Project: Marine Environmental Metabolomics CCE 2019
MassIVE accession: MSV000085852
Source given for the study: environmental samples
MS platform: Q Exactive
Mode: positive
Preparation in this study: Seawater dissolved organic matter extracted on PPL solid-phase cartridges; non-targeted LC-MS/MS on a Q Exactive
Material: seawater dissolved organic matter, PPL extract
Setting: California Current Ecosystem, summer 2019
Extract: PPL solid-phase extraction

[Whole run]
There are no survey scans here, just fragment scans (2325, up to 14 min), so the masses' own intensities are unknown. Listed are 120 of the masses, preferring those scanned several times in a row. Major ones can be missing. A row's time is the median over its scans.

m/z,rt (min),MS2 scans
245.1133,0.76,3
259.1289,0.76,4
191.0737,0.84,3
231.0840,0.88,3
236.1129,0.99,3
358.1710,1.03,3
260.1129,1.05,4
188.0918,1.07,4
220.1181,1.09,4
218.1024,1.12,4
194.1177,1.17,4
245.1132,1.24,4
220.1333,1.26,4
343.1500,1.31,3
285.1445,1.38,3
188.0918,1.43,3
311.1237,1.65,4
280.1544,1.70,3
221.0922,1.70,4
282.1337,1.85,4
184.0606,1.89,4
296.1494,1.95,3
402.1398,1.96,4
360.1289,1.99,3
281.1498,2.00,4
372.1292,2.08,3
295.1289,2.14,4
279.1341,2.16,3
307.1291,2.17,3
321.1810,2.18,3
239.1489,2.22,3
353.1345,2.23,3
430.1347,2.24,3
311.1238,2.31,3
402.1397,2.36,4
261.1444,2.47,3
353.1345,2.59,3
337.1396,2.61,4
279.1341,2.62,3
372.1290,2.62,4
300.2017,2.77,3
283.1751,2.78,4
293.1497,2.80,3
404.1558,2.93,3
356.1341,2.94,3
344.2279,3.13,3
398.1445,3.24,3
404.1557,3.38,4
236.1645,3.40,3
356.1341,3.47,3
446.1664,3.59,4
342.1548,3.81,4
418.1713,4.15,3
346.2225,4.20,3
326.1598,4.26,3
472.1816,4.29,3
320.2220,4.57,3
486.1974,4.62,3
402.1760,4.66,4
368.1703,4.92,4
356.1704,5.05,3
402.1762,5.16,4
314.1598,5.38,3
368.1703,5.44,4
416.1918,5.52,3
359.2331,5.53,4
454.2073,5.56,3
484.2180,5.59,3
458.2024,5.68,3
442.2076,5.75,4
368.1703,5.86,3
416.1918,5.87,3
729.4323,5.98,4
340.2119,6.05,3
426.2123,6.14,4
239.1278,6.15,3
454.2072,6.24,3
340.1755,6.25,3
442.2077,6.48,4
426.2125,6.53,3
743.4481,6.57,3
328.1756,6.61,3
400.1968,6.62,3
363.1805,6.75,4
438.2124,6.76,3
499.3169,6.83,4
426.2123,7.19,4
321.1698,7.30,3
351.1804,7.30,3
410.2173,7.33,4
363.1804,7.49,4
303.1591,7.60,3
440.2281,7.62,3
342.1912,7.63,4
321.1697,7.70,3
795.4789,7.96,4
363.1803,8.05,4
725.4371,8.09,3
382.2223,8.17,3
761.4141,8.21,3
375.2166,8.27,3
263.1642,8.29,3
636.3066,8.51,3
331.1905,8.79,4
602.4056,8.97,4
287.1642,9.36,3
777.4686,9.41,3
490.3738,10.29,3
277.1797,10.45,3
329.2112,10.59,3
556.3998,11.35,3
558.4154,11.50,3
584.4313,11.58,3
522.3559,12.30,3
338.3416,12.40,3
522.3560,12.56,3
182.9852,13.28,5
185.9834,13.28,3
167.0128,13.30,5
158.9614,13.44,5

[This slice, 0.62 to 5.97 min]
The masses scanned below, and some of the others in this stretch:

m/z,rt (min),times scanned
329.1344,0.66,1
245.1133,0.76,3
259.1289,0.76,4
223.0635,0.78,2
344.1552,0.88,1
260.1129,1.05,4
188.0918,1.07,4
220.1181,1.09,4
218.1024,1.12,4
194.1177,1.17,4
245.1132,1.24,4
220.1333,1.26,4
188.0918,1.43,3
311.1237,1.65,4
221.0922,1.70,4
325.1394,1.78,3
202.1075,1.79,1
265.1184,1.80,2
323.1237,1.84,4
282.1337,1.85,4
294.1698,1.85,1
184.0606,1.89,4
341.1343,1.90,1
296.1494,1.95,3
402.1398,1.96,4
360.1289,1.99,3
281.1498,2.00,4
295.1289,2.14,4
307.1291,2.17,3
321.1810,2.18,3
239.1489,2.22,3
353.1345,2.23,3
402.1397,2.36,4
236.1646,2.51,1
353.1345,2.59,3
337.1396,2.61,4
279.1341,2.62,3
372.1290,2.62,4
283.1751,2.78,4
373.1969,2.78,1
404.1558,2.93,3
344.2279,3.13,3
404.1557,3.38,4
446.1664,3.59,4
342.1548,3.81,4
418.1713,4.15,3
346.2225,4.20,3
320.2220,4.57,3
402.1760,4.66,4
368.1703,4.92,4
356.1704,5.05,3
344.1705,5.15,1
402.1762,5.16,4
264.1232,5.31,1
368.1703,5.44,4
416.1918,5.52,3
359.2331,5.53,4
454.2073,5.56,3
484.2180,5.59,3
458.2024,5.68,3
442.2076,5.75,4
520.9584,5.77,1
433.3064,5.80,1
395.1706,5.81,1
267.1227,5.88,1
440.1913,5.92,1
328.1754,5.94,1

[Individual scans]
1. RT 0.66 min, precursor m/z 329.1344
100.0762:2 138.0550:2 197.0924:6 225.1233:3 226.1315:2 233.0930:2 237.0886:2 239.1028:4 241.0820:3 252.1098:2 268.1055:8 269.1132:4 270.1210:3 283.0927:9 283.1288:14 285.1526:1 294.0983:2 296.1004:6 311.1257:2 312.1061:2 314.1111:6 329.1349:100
Tentatively CC=C(NC1=C(OC)C(=NCC(=O)O)CC(O)(CO)C1)C(=O)O (C14H20N2O7, [M+H]+). Estimated probability 0.56. Likely class: Carboxylic acids and derivatives.
Ranked candidates for C14H20N2O7 [M+H]+: 0.56 CC=C(NC1=C(OC)C(=NCC(=O)O)CC(O)(CO)C1)C(=O)O; 0.09 COC1=C(NCC(=O)O)CC(=CO)C=C1NC(C(=O)O)C(C)O; 0.35 something else

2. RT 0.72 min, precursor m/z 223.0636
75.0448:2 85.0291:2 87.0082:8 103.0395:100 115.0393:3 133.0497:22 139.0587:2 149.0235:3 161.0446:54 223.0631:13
By mass alone: 161.0446 C6H9O5+, 133.0497 C5H9O4+, 103.0395 C4H7O3+, 87.0082 C3H3O3+.

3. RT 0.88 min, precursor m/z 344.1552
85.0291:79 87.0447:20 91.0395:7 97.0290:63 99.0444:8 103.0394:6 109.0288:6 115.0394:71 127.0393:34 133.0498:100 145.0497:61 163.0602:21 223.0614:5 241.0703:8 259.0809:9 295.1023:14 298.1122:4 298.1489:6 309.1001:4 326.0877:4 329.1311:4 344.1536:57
By mass alone: 133.0498 C5H9O4+, 127.0393 C6H7O3+, 115.0394 C5H7O3+, 97.0290 C5H5O2+, 85.0291 C4H5O2+.

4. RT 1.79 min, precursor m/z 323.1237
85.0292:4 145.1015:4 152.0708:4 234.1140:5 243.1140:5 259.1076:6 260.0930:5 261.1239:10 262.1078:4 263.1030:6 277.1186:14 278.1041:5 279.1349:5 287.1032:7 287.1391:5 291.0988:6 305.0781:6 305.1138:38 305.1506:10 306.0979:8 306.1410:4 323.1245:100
The ion is C15H19N2O6+. Estimated probability 0.99.

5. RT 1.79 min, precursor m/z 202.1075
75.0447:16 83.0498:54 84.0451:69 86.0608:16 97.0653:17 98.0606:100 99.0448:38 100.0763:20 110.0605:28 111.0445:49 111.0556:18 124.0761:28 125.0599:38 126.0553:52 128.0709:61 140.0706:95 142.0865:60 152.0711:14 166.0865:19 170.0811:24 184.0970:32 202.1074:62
The ion is C9H16NO4+. Estimated probability 1.00.

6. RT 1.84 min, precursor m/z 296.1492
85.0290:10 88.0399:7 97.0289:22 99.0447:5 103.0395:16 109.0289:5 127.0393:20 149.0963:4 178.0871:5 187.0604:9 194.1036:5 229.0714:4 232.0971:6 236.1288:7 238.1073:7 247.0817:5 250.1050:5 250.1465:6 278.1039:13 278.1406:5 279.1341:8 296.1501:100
The ion is C15H22NO5+. Estimated probability 1.00.

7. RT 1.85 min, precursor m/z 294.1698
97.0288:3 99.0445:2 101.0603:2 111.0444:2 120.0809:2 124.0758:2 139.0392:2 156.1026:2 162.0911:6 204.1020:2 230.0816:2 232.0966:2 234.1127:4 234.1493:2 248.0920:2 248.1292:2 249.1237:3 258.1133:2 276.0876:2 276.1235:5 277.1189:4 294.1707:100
The ion is C16H24NO4+. Estimated probability 0.94.

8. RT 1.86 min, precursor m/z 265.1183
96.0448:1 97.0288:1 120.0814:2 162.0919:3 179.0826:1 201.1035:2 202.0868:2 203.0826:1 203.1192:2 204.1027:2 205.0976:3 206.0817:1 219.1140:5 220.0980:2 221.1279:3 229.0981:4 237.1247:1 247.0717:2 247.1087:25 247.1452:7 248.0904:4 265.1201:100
Tentative composition C13H17N2O4+. May be an in-source fragment. Estimated probability 0.75.

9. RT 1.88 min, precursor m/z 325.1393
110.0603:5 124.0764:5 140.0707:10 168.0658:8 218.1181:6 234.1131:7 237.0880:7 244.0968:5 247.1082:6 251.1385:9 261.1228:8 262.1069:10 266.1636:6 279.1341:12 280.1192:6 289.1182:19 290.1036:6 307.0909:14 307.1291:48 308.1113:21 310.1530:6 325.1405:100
The ion is C15H21N2O6+. Estimated probability 0.99.

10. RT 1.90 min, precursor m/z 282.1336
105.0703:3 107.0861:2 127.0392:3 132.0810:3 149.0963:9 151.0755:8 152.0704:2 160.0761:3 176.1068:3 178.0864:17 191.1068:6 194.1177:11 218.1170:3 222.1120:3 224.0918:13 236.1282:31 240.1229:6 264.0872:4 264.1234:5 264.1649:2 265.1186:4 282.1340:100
Fragments: 236.1282 C13H18NO3+, 224.0918 C11H14NO4+, 194.1177 C11H16NO2+, 178.0864 C10H12NO2+, 151.0755 C9H11O2+, 149.0963 C10H13O+. Ion C14H20NO5+, likely [M+H]+ of C14H19NO5; structure open. Estimated probability 0.94.
Ranked candidates for C14H19NO5 [M+H]+: 0.22 CC(=O)C=CC=C(C)C1CNC(C(=O)O)C1CC(=O)O (in silico); 0.78 something else

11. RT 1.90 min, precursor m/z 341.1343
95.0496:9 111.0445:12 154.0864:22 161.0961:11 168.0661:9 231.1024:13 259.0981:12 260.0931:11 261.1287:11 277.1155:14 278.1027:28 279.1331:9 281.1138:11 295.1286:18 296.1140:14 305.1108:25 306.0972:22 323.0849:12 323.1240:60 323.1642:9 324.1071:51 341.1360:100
The ion is C15H21N2O7+. Estimated probability 0.99.

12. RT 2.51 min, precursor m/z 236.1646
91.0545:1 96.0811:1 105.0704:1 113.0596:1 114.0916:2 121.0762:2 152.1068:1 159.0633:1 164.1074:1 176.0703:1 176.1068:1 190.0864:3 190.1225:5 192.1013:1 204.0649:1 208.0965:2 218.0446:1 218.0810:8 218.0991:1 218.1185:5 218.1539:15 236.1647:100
Precursor loses H2O to 218.1539, C2H6O to 190.1225. By mass alone: 164.1074 C10H14NO+, 114.0916 C6H12NO+, 113.0596 C6H9O2+, 105.0704 C8H9+, 96.0811 C6H10N+.

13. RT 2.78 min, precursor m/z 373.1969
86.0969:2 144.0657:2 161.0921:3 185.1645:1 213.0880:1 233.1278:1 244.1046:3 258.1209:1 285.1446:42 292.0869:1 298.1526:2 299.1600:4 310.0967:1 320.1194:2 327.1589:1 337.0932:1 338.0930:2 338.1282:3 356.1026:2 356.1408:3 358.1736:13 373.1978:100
Ion C17H29N2O7+, likely [M+H]+ of C17H28N2O7; structure open. Estimated probability 0.90. Likely class: Carboxylic acids and derivatives.

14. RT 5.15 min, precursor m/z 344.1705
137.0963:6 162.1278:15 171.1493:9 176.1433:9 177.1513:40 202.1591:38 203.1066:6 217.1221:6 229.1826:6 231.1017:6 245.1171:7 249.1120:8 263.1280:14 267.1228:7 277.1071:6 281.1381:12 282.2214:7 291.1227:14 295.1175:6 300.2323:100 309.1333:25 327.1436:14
The ion is C16H26NO7+. Estimated probability 1.00.

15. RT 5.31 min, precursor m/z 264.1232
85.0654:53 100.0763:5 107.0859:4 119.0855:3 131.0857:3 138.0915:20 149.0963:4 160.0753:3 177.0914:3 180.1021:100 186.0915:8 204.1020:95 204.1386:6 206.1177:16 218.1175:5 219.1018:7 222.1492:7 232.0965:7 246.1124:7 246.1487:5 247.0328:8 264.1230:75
Tentative composition C14H18NO4+. The call may need more than this one scan. Estimated probability 0.82.

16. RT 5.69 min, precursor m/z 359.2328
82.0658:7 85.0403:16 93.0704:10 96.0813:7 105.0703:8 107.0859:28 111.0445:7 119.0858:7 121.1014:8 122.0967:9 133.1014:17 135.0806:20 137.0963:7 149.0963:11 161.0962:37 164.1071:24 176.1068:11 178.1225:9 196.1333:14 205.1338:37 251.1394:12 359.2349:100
Ion C21H31N2O3+, likely [M+H]+ of C21H30N2O3; structure open. Estimated probability 0.74.

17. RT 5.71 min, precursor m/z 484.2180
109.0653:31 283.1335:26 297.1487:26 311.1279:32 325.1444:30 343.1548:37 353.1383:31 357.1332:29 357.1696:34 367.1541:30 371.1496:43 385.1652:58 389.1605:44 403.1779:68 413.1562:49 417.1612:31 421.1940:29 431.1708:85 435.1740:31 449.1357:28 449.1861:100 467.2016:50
Ion C23H34NO10+, likely [M+NH4]+ of C23H30O10; structure open.

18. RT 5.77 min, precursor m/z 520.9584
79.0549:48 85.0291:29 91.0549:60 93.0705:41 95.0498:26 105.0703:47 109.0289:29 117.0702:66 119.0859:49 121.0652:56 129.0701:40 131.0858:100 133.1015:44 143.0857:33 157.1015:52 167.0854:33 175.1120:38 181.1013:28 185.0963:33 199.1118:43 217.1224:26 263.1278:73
By mass alone: 157.1015 C12H13+, 131.0858 C10H11+, 121.0652 C8H9O+, 117.0702 C9H9+, 91.0549 C7H7+.

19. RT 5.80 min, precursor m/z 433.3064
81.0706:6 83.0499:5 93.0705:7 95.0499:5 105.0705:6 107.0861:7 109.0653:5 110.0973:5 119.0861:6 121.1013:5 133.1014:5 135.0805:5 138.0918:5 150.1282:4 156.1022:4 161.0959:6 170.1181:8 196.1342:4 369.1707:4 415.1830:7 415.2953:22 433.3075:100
Tentative composition C25H41N2O4+. Estimated probability 0.87.

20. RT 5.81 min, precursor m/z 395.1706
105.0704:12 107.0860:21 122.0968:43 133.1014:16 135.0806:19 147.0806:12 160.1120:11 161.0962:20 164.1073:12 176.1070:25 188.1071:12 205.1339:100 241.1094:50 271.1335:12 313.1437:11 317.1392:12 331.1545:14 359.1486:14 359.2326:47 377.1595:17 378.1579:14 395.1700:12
Tentative composition C20H27O8+. A better scan would help confirm this.

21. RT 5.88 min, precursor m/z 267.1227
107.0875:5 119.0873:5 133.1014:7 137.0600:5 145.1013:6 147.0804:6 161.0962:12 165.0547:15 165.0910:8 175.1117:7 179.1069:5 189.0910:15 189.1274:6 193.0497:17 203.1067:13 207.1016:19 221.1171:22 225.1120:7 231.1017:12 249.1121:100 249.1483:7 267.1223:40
Ion C14H19O5+, likely [M+H]+ of C14H18O5; structure open. Estimated probability 0.90.

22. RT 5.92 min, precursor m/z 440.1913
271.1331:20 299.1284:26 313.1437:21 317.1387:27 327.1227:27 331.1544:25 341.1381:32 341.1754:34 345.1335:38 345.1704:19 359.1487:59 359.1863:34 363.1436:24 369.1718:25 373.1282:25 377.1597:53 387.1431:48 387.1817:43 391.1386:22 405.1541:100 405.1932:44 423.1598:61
Ion C21H30NO9+, likely [M+NH4]+ of C21H26O9; structure open.

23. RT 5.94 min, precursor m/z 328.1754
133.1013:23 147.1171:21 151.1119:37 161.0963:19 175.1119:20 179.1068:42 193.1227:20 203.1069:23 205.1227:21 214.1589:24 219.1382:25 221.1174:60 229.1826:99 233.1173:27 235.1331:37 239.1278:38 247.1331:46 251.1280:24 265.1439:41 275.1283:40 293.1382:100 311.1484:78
Assigned product ions: 275.1283 C16H19O4+, 265.1439 C15H21O4+, 247.1331 C15H19O3+, 239.1278 C13H19O4+, 221.1174 C13H17O3+, 179.1068 C11H15O2+. The ion is C16H26NO6+. Estimated probability 0.99.

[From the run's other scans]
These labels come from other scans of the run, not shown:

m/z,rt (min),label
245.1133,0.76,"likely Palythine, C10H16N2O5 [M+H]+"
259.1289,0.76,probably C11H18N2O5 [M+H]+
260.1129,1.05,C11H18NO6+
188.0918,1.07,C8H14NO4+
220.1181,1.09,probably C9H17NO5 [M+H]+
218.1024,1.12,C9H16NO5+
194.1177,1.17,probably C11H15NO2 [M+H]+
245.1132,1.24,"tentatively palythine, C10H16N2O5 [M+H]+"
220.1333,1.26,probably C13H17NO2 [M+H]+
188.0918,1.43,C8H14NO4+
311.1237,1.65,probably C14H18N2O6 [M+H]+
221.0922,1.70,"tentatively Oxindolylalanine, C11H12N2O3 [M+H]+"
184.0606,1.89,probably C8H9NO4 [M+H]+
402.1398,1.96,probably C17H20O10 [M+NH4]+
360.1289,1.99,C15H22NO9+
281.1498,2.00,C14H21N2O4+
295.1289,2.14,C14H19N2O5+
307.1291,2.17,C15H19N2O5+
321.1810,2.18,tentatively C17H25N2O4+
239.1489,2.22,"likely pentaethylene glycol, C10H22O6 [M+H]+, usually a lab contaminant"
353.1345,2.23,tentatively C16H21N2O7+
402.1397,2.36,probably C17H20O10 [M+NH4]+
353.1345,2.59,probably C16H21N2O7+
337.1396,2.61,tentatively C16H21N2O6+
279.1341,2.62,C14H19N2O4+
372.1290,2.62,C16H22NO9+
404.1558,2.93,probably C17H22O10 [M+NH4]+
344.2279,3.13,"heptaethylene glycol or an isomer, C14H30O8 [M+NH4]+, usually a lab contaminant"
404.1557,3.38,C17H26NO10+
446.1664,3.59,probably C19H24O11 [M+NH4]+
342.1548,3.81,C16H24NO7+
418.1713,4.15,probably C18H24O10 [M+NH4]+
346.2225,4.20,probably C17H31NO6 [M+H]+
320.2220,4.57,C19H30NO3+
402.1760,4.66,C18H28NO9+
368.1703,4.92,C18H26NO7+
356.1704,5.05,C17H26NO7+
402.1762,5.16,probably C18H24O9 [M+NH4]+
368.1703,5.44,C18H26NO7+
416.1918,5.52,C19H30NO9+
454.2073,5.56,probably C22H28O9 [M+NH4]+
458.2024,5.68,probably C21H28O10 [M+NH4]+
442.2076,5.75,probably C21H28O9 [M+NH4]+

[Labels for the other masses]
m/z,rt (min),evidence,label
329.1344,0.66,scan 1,"tentatively CC=C(NC1=C(OC)C(=NCC(=O)O)CC(O)(CO)C1)C(=O)O, C14H20N2O7 [M+H]+"
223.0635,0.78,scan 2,not assigned
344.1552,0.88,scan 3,not assigned
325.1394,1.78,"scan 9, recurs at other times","C15H21N2O6+ (perhaps background, or a peak's tail)"
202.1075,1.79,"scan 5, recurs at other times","C9H16NO4+ (perhaps background, or a peak's tail)"
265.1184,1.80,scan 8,tentatively C13H17N2O4+
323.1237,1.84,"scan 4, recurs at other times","C15H19N2O6+ (perhaps background, or a peak's tail)"
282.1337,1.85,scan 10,probably C14H19NO5 [M+H]+
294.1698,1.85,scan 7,C16H24NO4+
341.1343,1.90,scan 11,C15H21N2O7+
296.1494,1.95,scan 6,C15H22NO5+
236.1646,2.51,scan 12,not assigned
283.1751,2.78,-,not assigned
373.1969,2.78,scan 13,probably C17H28N2O7 [M+H]+
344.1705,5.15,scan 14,C16H26NO7+
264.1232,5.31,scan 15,tentatively C14H18NO4+
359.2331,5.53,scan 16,probably C21H30N2O3 [M+H]+
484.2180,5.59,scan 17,probably C23H30O10 [M+NH4]+
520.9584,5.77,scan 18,not assigned
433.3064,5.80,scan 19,tentatively C25H41N2O4+
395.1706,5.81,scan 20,tentatively C20H27O8+
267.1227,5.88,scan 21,probably C14H18O5 [M+H]+
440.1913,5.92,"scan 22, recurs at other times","probably C21H26O9 [M+NH4]+ (perhaps background, or a peak's tail)"
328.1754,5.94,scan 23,C16H26NO6+